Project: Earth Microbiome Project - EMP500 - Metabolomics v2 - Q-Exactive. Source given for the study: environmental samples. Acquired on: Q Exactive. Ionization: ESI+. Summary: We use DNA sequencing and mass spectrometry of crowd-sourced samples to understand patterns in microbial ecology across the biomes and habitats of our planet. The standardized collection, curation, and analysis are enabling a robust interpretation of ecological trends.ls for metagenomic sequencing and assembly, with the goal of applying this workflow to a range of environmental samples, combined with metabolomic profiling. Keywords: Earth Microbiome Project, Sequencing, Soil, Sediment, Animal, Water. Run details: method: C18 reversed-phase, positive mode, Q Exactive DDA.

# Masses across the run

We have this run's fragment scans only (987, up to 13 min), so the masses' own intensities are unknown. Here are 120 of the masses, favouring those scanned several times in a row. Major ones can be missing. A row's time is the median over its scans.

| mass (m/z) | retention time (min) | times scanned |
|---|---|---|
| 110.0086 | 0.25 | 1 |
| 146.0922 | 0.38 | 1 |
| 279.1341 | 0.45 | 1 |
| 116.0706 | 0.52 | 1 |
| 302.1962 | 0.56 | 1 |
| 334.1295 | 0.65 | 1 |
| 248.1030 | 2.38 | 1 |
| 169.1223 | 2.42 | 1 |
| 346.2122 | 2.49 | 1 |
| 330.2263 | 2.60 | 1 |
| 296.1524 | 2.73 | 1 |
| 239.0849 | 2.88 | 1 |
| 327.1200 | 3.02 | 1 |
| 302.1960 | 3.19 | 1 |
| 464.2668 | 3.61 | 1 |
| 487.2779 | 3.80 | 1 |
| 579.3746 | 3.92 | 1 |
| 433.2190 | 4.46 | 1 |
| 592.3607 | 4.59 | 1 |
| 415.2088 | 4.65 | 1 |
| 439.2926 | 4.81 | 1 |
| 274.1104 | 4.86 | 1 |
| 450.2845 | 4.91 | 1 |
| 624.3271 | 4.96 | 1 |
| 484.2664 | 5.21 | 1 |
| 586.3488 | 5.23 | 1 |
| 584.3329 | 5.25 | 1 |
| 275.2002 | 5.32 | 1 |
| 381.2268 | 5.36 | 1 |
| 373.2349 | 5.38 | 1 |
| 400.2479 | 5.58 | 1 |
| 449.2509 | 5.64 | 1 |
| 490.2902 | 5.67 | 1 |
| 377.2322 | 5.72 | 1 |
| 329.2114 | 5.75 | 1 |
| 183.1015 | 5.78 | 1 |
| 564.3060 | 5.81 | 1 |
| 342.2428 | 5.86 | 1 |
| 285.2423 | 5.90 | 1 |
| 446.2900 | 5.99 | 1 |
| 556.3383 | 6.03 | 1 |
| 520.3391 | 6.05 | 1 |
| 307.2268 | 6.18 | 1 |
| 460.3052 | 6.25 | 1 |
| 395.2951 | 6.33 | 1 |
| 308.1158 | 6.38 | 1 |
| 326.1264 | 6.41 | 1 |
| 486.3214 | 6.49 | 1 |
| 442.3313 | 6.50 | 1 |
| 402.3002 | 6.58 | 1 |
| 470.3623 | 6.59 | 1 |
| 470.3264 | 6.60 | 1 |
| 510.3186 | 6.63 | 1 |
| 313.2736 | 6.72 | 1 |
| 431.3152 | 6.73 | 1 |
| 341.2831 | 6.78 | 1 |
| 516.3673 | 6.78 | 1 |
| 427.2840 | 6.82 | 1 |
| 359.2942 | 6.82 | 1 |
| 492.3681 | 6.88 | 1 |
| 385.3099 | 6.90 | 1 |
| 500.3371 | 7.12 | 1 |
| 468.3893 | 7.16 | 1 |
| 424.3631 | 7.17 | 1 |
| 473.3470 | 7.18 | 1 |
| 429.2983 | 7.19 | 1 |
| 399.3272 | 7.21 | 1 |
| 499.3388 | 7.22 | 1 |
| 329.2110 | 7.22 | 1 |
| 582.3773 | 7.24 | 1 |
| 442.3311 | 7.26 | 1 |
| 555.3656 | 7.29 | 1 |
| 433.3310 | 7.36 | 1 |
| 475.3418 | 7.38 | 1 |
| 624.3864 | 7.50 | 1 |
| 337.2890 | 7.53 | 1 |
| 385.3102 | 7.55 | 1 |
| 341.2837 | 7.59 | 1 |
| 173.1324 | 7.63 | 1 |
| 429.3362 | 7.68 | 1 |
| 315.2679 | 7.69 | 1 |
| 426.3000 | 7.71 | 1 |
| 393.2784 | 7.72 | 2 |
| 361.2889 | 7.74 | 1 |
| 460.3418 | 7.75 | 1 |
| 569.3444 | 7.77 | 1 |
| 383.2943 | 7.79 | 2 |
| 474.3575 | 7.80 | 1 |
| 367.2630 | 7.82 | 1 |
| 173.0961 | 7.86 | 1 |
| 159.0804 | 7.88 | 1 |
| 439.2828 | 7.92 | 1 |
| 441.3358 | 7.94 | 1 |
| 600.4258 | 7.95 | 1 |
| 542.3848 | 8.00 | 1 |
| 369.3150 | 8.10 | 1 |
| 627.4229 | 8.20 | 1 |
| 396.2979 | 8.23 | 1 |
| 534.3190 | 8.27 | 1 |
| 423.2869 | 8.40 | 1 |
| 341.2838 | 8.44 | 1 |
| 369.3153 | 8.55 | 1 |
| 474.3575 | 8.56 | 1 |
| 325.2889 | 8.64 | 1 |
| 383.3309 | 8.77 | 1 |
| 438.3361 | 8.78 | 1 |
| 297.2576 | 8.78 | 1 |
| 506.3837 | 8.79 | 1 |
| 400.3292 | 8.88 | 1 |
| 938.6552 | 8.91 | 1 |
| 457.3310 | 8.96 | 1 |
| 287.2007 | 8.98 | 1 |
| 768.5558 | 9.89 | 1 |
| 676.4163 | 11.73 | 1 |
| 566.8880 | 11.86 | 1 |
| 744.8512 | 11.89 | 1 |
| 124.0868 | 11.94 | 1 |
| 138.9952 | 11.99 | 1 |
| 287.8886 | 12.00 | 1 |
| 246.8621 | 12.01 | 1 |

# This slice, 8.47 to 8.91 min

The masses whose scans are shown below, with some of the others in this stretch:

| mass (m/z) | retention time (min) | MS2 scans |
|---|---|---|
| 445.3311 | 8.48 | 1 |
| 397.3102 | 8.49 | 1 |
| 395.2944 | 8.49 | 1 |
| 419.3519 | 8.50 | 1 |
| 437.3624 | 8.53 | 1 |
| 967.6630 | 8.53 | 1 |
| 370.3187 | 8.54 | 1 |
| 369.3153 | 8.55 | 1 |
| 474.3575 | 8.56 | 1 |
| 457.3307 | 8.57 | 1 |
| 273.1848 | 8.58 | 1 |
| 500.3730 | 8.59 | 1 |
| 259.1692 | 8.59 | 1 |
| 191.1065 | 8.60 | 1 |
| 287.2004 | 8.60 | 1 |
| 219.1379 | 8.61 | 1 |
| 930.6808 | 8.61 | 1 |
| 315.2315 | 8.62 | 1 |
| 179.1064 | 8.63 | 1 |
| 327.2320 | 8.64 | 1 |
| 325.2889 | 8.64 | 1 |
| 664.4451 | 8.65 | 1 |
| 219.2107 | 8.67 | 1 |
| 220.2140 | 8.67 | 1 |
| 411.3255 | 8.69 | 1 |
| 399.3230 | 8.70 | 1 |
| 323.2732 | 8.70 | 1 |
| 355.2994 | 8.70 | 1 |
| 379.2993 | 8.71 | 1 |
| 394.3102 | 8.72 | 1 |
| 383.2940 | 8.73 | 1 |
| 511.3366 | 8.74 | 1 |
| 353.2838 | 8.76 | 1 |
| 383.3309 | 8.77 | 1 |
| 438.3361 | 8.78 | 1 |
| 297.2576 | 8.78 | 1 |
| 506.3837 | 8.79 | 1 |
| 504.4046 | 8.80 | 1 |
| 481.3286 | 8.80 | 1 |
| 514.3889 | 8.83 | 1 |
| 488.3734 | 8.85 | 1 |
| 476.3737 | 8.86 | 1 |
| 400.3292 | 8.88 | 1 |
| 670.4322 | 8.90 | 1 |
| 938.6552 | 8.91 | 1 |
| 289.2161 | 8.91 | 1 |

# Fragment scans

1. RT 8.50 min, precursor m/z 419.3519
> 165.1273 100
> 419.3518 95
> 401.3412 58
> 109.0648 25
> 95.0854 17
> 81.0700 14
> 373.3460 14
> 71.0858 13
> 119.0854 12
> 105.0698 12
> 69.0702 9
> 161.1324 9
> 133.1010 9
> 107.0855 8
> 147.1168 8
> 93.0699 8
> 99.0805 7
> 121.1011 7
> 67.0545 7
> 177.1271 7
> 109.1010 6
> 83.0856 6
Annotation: Ion formula C27H47O3+; adduct and structure open. Confidence 0.99.
Peak formulas, by exact mass:
  419.3518 C27H47O3+ precursor
  401.3412 C27H45O2+ (H2O lost)
  373.3460 C26H45O+ (CH2O2 lost)
  177.1271 C12H17O+
  165.1273 C11H17O+
  161.1324 C12H17+
  147.1168 C11H15+
  119.0854 C9H11+
  109.1010 C8H13+
  109.0648 C7H9O+
  107.0855 C8H11+
  105.0698 C8H9+
  99.0805 C6H11O+
  95.0854 C7H11+
  93.0699 C7H9+
  83.0856 C6H11+
  81.0700 C6H9+
  71.0858 C5H11+
  69.0702 C5H9+
  67.0545 C5H7+

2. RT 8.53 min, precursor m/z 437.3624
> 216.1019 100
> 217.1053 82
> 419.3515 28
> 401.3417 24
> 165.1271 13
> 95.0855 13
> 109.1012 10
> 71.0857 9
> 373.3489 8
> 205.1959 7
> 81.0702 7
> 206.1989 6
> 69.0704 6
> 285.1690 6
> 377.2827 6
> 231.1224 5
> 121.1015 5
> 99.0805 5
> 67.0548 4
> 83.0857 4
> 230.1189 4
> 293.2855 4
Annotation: Tentative composition C27H49O4+.

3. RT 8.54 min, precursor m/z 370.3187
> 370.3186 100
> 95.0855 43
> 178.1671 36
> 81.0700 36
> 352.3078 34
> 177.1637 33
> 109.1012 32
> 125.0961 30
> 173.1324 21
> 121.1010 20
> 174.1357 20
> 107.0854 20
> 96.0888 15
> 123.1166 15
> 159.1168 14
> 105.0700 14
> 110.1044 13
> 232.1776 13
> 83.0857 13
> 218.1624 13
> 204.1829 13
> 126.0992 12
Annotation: Ion formula C26H41O+; adduct and structure open. The selected precursor is its M+1 isotope peak. Confidence 0.96.

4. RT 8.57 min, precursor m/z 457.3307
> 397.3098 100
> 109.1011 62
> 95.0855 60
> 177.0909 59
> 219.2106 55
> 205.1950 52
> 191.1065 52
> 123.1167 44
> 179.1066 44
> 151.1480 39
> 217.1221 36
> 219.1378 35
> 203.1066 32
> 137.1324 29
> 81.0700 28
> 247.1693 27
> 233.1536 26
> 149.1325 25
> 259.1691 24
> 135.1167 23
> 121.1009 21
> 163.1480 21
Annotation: Ion formula C29H45O4+; adduct and structure open. Confidence 0.99.
Peak formulas, by exact mass:
  397.3098 C27H41O2+ (C2H4O2 lost)
  259.1691 C17H23O2+
  247.1693 C16H23O2+
  233.1536 C15H21O2+
  219.2106 C16H27+
  219.1378 C14H19O2+
  217.1221 C14H17O2+
  205.1950 C15H25+
  203.1066 C13H15O2+
  191.1065 C12H15O2+
  179.1066 C11H15O2+
  177.0909 C11H13O2+
  163.1480 C12H19+
  151.1480 C11H19+
  149.1325 C11H17+
  137.1324 C10H17+
  109.1011 C8H13+
  95.0855 C7H11+
  81.0700 C6H9+

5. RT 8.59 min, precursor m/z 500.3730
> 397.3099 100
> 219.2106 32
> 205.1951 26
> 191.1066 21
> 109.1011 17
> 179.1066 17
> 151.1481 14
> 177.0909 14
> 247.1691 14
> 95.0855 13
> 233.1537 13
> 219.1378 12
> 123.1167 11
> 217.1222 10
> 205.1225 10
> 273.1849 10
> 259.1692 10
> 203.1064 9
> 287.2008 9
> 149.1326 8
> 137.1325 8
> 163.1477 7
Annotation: Ion formula C31H50NO4+; adduct and structure open. Confidence 0.98.
Peak formulas, by exact mass:
  397.3099 C27H41O2+
  287.2008 C19H27O2+
  273.1849 C18H25O2+
  259.1692 C17H23O2+
  247.1691 C16H23O2+
  233.1537 C15H21O2+
  219.2106 C16H27+
  219.1378 C14H19O2+
  217.1222 C14H17O2+
  205.1951 C15H25+
  205.1225 C13H17O2+
  203.1064 C13H15O2+
  191.1066 C12H15O2+
  179.1066 C11H15O2+
  177.0909 C11H13O2+
  163.1477 C12H19+
  151.1481 C11H19+
  149.1326 C11H17+
  137.1325 C10H17+
  109.1011 C8H13+
  95.0855 C7H11+

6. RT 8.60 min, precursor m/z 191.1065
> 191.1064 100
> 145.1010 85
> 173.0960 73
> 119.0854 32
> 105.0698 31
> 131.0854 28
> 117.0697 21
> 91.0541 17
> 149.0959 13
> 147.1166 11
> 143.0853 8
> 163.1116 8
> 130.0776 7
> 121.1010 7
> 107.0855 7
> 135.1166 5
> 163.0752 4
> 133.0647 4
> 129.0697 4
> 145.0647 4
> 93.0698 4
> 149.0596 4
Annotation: Ion formula C12H15O2+; adduct and structure open. Confidence 1.00.
Peak formulas, by exact mass:
  191.1064 C12H15O2+ precursor
  173.0960 C12H13O+ (H2O lost)
  163.1116 C11H15O+ (CO lost)
  163.0752 C10H11O2+ (C2H4 lost)
  149.0959 C10H13O+ (C2H2O lost)
  149.0596 C9H9O2+ (C3H6 lost)
  147.1166 C11H15+ (CO2 lost)
  145.1010 C11H13+ (CH2O2 lost)
  145.0647 C10H9O+ (C2H6O lost)
  143.0853 C11H11+ (CH4O2 lost)
  133.0647 C9H9O+ (C3H6O lost)
  131.0854 C10H11+ (C2H4O2 lost)
  129.0697 C10H9+ (C2H6O2 lost)
  119.0854 C9H11+ (C3H4O2 lost)
  117.0697 C9H9+ (C3H6O2 lost)
  107.0855 C8H11+ (C4H4O2 lost)
  105.0698 C8H9+ (C4H6O2 lost)
  93.0698 C7H9+ (C5H6O2 lost)
  91.0541 C7H7+

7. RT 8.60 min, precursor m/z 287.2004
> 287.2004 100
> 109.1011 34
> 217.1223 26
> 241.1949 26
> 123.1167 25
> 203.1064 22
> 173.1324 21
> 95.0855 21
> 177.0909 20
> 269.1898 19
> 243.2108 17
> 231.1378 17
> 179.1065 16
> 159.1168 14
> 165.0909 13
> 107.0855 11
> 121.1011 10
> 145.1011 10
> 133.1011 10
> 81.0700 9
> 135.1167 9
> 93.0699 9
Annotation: Ion formula C19H27O2+; adduct and structure open. Confidence 1.00.
Peak formulas, by exact mass:
  287.2004 C19H27O2+ precursor
  269.1898 C19H25O+ (H2O lost)
  243.2108 C18H27+ (CO2 lost)
  241.1949 C18H25+ (CH2O2 lost)
  231.1378 C15H19O2+ (C4H8 lost)
  217.1223 C14H17O2+ (C5H10 lost)
  203.1064 C13H15O2+ (C6H12 lost)
  179.1065 C11H15O2+
  177.0909 C11H13O2+
  173.1324 C13H17+
  165.0909 C10H13O2+
  159.1168 C12H15+
  145.1011 C11H13+
  109.1011 C8H13+
  107.0855 C8H11+
  95.0855 C7H11+
  93.0699 C7H9+
  81.0700 C6H9+

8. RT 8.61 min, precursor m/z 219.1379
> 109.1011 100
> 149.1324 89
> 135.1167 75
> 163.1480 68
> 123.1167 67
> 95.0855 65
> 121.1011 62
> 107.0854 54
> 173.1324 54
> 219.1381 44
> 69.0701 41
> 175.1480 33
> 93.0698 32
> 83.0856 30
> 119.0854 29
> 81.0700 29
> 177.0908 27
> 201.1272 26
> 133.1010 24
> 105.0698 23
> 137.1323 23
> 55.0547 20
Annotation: Ion formula C14H19O2+; adduct and structure open. Confidence 1.00.
Peak formulas, by exact mass:
  219.1381 C14H19O2+ precursor
  201.1272 C14H17O+ (H2O lost)
  177.0908 C11H13O2+ (C3H6 lost)
  175.1480 C13H19+ (CO2 lost)
  173.1324 C13H17+ (CH2O2 lost)
  163.1480 C12H19+ (C2O2 lost)
  149.1324 C11H17+ (C3H2O2 lost)
  137.1323 C10H17+ (C4H2O2 lost)
  119.0854 C9H11+
  109.1011 C8H13+
  107.0854 C8H11+
  105.0698 C8H9+
  95.0855 C7H11+
  93.0698 C7H9+
  83.0856 C6H11+
  81.0700 C6H9+
  69.0701 C5H9+
  55.0547 C4H7+

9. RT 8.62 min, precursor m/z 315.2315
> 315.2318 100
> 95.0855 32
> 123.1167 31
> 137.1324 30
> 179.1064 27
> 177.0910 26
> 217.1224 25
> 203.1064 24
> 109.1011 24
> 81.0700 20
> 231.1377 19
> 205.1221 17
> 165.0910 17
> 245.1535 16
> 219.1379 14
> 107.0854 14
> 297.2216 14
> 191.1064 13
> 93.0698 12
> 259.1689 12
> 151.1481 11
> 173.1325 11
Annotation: Ion formula C21H31O2+; adduct and structure open. Confidence 1.00.
Peak formulas, by exact mass:
  315.2318 C21H31O2+ precursor
  297.2216 C21H29O+ (H2O lost)
  259.1689 C17H23O2+ (C4H8 lost)
  245.1535 C16H21O2+ (C5H10 lost)
  231.1377 C15H19O2+ (C6H12 lost)
  219.1379 C14H19O2+ (C7H12 lost)
  217.1224 C14H17O2+ (C7H14 lost)
  205.1221 C13H17O2+
  203.1064 C13H15O2+
  191.1064 C12H15O2+
  179.1064 C11H15O2+
  177.0910 C11H13O2+
  173.1325 C13H17+
  165.0910 C10H13O2+
  151.1481 C11H19+
  137.1324 C10H17+
  109.1011 C8H13+
  107.0854 C8H11+
  95.0855 C7H11+
  93.0698 C7H9+
  81.0700 C6H9+

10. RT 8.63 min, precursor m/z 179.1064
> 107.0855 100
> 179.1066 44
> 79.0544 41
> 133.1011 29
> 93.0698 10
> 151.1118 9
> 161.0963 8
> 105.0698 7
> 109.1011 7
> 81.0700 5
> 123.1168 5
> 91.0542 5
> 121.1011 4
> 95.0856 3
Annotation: Ion formula C11H15O2+; adduct and structure open. Confidence 1.00.
Peak formulas, by exact mass:
  179.1066 C11H15O2+ precursor
  161.0963 C11H13O+ (H2O lost)
  151.1118 C10H15O+ (CO lost)
  109.1011 C8H13+ (C3H2O2 lost)
  107.0855 C8H11+ (C3H4O2 lost)
  105.0698 C8H9+ (C3H6O2 lost)
  93.0698 C7H9+ (C4H6O2 lost)
  91.0542 C7H7+ (C4H8O2 lost)
  81.0700 C6H9+ (C5H6O2 lost)
  79.0544 C6H7+

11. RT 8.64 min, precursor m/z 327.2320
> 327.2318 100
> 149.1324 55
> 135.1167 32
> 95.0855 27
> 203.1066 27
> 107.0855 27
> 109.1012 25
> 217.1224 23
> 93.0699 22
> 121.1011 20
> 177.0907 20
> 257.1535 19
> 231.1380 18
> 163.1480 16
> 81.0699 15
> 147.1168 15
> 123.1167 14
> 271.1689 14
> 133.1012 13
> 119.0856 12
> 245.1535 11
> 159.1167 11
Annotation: Ion formula C22H31O2+; adduct and structure open. Confidence 1.00.
Peak formulas, by exact mass:
  327.2318 C22H31O2+ precursor
  271.1689 C18H23O2+ (C4H8 lost)
  257.1535 C17H21O2+ (C5H10 lost)
  245.1535 C16H21O2+ (C6H10 lost)
  231.1380 C15H19O2+ (C7H12 lost)
  217.1224 C14H17O2+
  203.1066 C13H15O2+
  177.0907 C11H13O2+
  163.1480 C12H19+
  159.1167 C12H15+
  149.1324 C11H17+
  147.1168 C11H15+
  119.0856 C9H11+
  109.1012 C8H13+
  107.0855 C8H11+
  95.0855 C7H11+
  93.0699 C7H9+
  81.0699 C6H9+

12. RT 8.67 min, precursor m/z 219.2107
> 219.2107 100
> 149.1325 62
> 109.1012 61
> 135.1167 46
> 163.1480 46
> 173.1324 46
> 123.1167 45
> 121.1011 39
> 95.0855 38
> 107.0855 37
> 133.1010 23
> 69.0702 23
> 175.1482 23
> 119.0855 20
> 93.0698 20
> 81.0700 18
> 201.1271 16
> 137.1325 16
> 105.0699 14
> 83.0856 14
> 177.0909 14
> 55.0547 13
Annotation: Ion formula C16H27+; adduct and structure open. Confidence 1.00.
Peak formulas, by exact mass:
  219.2107 C16H27+ precursor
  175.1482 C13H19+ (C3H8 lost)
  163.1480 C12H19+ (C4H8 lost)
  149.1325 C11H17+ (C5H10 lost)
  137.1325 C10H17+ (C6H10 lost)
  119.0855 C9H11+
  109.1012 C8H13+
  107.0855 C8H11+
  105.0699 C8H9+
  95.0855 C7H11+
  93.0698 C7H9+
  83.0856 C6H11+
  81.0700 C6H9+
  69.0702 C5H9+
  55.0547 C4H7+

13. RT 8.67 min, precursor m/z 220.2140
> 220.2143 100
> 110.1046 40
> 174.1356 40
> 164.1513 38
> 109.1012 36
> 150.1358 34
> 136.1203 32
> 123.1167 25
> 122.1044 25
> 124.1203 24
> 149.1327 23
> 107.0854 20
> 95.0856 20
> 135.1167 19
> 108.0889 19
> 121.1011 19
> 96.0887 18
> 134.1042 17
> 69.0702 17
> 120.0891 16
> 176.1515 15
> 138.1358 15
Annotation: Ion formula C16H27+; adduct and structure open. The selected precursor is its M+1 isotope peak.

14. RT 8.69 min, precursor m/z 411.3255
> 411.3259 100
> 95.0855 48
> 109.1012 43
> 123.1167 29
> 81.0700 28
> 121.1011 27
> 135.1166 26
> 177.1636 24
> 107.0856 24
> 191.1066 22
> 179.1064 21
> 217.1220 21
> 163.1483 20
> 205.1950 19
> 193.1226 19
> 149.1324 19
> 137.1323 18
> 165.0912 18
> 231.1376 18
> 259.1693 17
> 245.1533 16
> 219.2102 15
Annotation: Ion formula C28H43O2+; adduct and structure open. Confidence 0.99.
Peak formulas, by exact mass:
  411.3259 C28H43O2+ precursor
  259.1693 C17H23O2+
  245.1533 C16H21O2+
  231.1376 C15H19O2+
  219.2102 C16H27+
  217.1220 C14H17O2+
  205.1950 C15H25+
  193.1226 C12H17O2+
  191.1066 C12H15O2+
  179.1064 C11H15O2+
  177.1636 C13H21+
  165.0912 C10H13O2+
  163.1483 C12H19+
  149.1324 C11H17+
  137.1323 C10H17+
  109.1012 C8H13+
  107.0856 C8H11+
  95.0855 C7H11+
  81.0700 C6H9+

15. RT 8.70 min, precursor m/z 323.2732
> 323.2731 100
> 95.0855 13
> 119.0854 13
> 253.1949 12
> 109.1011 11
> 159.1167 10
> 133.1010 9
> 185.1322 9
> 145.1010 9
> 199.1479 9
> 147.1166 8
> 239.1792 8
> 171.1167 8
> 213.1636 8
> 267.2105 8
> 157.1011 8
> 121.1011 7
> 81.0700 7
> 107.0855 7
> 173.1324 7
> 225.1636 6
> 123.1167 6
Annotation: Ion formula C24H35+; adduct and structure open. Confidence 0.93.
Peak formulas, by exact mass:
  323.2731 C24H35+ precursor
  267.2105 C20H27+ (C4H8 lost)
  253.1949 C19H25+ (C5H10 lost)
  239.1792 C18H23+ (C6H12 lost)
  225.1636 C17H21+ (C7H14 lost)
  213.1636 C16H21+
  199.1479 C15H19+
  185.1322 C14H17+
  173.1324 C13H17+
  171.1167 C13H15+
  159.1167 C12H15+
  157.1011 C12H13+
  147.1166 C11H15+
  145.1010 C11H13+
  119.0854 C9H11+
  109.1011 C8H13+
  107.0855 C8H11+
  95.0855 C7H11+
  81.0700 C6H9+

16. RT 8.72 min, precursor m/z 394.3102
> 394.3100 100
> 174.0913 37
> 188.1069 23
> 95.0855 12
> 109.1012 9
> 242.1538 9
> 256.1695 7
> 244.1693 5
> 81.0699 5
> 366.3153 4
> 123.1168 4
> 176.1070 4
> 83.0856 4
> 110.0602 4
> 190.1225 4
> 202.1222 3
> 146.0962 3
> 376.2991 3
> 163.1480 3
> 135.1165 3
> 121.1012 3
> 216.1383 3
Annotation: C27H40NO+; most likely C27H39NO as [M+H]+. No structure assigned. Confidence 0.97.
Peak formulas, by exact mass:
  394.3100 C27H40NO+ precursor
  376.2991 C27H38N+ (H2O lost)
  366.3153 C26H40N+ (CO lost)
  256.1695 C17H22NO+
  244.1693 C16H22NO+
  242.1538 C16H20NO+
  216.1383 C14H18NO+
  202.1222 C13H16NO+
  190.1225 C12H16NO+
  188.1069 C12H14NO+
  176.1070 C11H14NO+
  174.0913 C11H12NO+
  163.1480 C12H19+
  146.0962 C10H12N+
  110.0602 C6H8NO+
  109.1012 C8H13+
  95.0855 C7H11+
  83.0856 C6H11+
  81.0699 C6H9+

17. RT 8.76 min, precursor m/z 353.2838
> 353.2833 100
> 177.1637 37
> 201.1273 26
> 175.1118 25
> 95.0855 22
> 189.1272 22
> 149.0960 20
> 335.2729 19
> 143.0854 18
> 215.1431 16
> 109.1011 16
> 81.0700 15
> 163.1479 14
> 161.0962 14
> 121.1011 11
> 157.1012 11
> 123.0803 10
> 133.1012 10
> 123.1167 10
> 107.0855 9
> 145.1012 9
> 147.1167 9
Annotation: Ion formula C25H37O+; adduct and structure open. Confidence 0.99.
Peak formulas, by exact mass:
  353.2833 C25H37O+ precursor
  335.2729 C25H35+ (H2O lost)
  215.1431 C15H19O+
  201.1273 C14H17O+
  189.1272 C13H17O+
  177.1637 C13H21+
  175.1118 C12H15O+
  163.1479 C12H19+
  161.0962 C11H13O+
  157.1012 C12H13+
  149.0960 C10H13O+
  147.1167 C11H15+
  145.1012 C11H13+
  143.0854 C11H11+
  123.0803 C8H11O+
  109.1011 C8H13+
  107.0855 C8H11+
  95.0855 C7H11+
  81.0700 C6H9+

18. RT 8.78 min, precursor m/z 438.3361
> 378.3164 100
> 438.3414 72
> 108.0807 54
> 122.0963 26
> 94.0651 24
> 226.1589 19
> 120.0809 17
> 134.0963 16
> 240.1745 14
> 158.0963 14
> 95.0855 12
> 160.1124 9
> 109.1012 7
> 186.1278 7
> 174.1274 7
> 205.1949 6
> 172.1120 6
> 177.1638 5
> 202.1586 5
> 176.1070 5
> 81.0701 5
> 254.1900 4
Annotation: Candidate ion formulas, none certain: C29H44NO2+, score 0.90. If C29H44NO2+: fragment formulas: 378.3164 C27H40N+, 254.1900 C18H24N+, 240.1745 C17H22N+, 226.1589 C16H20N+, 205.1949 C15H25+, 202.1586 C14H20N+, 186.1278 C13H16N+, 177.1638 C13H21+, 176.1070 C11H14NO+, 174.1274 C12H16N+, 172.1120 C12H14N+, 160.1124 C11H14N+, 158.0963 C11H12N+, 134.0963 C9H12N+, 122.0963 C8H12N+, 120.0809 C8H10N+, 109.1012 C8H13+, 108.0807 C7H10N+, 95.0855 C7H11+, 94.0651 C6H8N+, 81.0701 C6H9+.

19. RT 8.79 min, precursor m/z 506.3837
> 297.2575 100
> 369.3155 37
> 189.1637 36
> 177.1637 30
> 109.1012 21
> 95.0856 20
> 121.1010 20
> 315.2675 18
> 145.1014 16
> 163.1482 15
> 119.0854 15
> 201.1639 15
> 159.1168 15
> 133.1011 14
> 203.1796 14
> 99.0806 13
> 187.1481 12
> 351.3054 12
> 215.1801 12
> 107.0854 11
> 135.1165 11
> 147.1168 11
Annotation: Ion formula C30H52NO5+; adduct and structure open. Confidence 0.99.
Peak formulas, by exact mass:
  369.3155 C26H41O+
  315.2675 C22H35O+
  297.2575 C22H33+
  215.1801 C16H23+
  203.1796 C15H23+
  201.1639 C15H21+
  189.1637 C14H21+
  187.1481 C14H19+
  177.1637 C13H21+
  163.1482 C12H19+
  159.1168 C12H15+
  147.1168 C11H15+
  145.1014 C11H13+
  119.0854 C9H11+
  109.1012 C8H13+
  107.0854 C8H11+
  99.0806 C6H11O+
  95.0856 C7H11+

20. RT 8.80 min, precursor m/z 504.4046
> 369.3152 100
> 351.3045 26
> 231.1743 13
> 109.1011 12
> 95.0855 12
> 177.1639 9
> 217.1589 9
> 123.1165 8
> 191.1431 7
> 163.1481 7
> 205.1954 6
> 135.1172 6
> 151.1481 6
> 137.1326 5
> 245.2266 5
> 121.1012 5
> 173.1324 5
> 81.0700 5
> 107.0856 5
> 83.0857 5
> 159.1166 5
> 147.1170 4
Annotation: Ion formula C31H54NO4+; adduct and structure open. Confidence 1.00.
Peak formulas, by exact mass:
  369.3152 C26H41O+
  245.2266 C18H29+
  231.1743 C16H23O+
  217.1589 C15H21O+
  205.1954 C15H25+
  191.1431 C13H19O+
  177.1639 C13H21+
  173.1324 C13H17+
  163.1481 C12H19+
  159.1166 C12H15+
  151.1481 C11H19+
  147.1170 C11H15+
  137.1326 C10H17+
  109.1011 C8H13+
  107.0856 C8H11+
  95.0855 C7H11+
  83.0857 C6H11+
  81.0700 C6H9+

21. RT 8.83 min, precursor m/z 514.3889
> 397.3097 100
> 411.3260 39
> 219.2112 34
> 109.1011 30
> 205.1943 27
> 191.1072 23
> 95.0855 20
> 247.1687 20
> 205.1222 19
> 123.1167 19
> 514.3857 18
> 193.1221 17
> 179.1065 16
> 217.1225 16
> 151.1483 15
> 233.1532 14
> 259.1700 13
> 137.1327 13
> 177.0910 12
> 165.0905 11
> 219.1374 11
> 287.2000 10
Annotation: Ion formula C32H52NO4+; adduct and structure open. Confidence 0.99.
Peak formulas, by exact mass:
  514.3857 C32H52NO4+ precursor
  411.3260 C28H43O2+
  397.3097 C27H41O2+
  287.2000 C19H27O2+
  259.1700 C17H23O2+
  247.1687 C16H23O2+
  233.1532 C15H21O2+
  219.2112 C16H27+
  219.1374 C14H19O2+
  217.1225 C14H17O2+
  205.1943 C15H25+
  205.1222 C13H17O2+
  193.1221 C12H17O2+
  191.1072 C12H15O2+
  179.1065 C11H15O2+
  177.0910 C11H13O2+
  165.0905 C10H13O2+
  151.1483 C11H19+
  137.1327 C10H17+
  109.1011 C8H13+
  95.0855 C7H11+

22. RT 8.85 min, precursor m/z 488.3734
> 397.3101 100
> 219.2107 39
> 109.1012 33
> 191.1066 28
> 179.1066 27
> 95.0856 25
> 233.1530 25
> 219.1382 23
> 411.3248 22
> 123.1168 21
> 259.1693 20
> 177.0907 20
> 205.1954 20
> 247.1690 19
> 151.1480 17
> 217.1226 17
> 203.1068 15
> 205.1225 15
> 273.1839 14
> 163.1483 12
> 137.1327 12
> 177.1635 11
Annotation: Ion formula C30H50NO4+; adduct and structure open. Confidence 1.00.
Peak formulas, by exact mass:
  411.3248 C28H43O2+ (C2H7NO2 lost)
  397.3101 C27H41O2+ (C3H9NO2 lost)
  273.1839 C18H25O2+
  259.1693 C17H23O2+
  247.1690 C16H23O2+
  233.1530 C15H21O2+
  219.2107 C16H27+
  219.1382 C14H19O2+
  217.1226 C14H17O2+
  205.1954 C15H25+
  205.1225 C13H17O2+
  203.1068 C13H15O2+
  191.1066 C12H15O2+
  179.1066 C11H15O2+
  177.1635 C13H21+
  177.0907 C11H13O2+
  163.1483 C12H19+
  151.1480 C11H19+
  137.1327 C10H17+
  109.1012 C8H13+
  95.0856 C7H11+

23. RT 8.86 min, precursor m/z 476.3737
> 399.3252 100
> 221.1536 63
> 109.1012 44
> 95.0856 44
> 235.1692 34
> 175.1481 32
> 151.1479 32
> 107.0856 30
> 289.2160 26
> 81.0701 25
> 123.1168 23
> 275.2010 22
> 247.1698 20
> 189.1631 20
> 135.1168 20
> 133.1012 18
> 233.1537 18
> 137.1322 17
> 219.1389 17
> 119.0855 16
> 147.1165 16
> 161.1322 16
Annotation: Ion formula C29H50NO4+; adduct and structure open. Confidence 0.99.
Peak formulas, by exact mass:
  399.3252 C27H43O2+ (C2H7NO2 lost)
  289.2160 C19H29O2+
  275.2010 C18H27O2+
  247.1698 C16H23O2+
  235.1692 C15H23O2+
  233.1537 C15H21O2+
  221.1536 C14H21O2+
  219.1389 C14H19O2+
  189.1631 C14H21+
  175.1481 C13H19+
  161.1322 C12H17+
  151.1479 C11H19+
  147.1165 C11H15+
  137.1322 C10H17+
  119.0855 C9H11+
  109.1012 C8H13+
  107.0856 C8H11+
  95.0856 C7H11+
  81.0701 C6H9+

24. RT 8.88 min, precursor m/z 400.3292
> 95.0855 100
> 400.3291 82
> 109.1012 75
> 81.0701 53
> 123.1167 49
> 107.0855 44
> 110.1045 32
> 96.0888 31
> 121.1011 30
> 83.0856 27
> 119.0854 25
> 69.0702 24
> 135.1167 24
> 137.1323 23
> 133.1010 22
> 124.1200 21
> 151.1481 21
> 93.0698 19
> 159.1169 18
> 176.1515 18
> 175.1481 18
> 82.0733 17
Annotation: C27H43O2+; most likely C27H42O2 as [M+H]+. No structure assigned. The selected precursor is its M+1 isotope peak. Confidence 0.75.

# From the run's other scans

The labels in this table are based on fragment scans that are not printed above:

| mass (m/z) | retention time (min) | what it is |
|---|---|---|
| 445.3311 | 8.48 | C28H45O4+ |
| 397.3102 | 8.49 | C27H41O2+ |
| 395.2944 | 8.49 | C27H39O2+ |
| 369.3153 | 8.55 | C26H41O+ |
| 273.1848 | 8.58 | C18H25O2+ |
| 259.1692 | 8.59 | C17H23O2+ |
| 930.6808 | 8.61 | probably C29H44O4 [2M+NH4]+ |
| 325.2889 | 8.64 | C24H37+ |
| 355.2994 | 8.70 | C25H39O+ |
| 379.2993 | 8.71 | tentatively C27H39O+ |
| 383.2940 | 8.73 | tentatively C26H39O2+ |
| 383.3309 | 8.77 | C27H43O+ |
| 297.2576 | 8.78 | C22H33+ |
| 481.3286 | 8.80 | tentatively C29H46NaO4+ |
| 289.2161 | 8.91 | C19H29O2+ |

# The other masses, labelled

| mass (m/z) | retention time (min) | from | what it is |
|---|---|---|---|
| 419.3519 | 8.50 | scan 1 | C27H47O3+ |
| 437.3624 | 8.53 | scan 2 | tentatively C27H49O4+ |
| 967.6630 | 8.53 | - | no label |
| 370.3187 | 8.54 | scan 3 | perhaps an isotope peak of C26H41O+ |
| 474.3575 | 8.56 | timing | probably [M+NH4]+ of the molecule that gives 930.6808 (C29H44O4) |
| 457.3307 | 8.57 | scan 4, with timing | probably [M+H]+ of the molecule that gives 930.6808 (C29H44O4) |
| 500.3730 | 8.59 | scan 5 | C31H50NO4+ |
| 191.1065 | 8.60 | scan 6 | C12H15O2+ |
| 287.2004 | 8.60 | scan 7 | C19H27O2+ |
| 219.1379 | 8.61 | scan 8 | C14H19O2+ |
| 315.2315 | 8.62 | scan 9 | C21H31O2+ |
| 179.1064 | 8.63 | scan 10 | C11H15O2+ |
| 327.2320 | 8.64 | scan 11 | C22H31O2+ |
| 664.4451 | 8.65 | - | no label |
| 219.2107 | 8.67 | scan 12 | C16H27+ |
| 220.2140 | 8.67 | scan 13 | perhaps an isotope peak of C16H27+ |
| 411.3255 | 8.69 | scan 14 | C28H43O2+ |
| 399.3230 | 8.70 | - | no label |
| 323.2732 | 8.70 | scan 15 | C24H35+ |
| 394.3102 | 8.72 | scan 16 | probably C27H39NO [M+H]+ |
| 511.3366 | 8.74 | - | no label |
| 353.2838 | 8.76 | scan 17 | C25H37O+ |
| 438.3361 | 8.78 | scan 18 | no label |
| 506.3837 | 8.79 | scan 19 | C30H52NO5+ |
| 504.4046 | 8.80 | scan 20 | C31H54NO4+ |
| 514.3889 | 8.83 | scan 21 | C32H52NO4+ |
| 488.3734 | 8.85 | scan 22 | C30H50NO4+ |
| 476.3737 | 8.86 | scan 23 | C29H50NO4+ |
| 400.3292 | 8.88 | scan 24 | perhaps an isotope peak of C27H43O2+ |
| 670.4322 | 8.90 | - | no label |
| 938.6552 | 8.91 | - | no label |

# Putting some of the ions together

- At 8.61 min, 3 masses probably come from one molecule, C29H44O4: 930.6808 [2M+NH4]+, 457.3307 [M+H]+ and 474.3575 [M+NH4]+.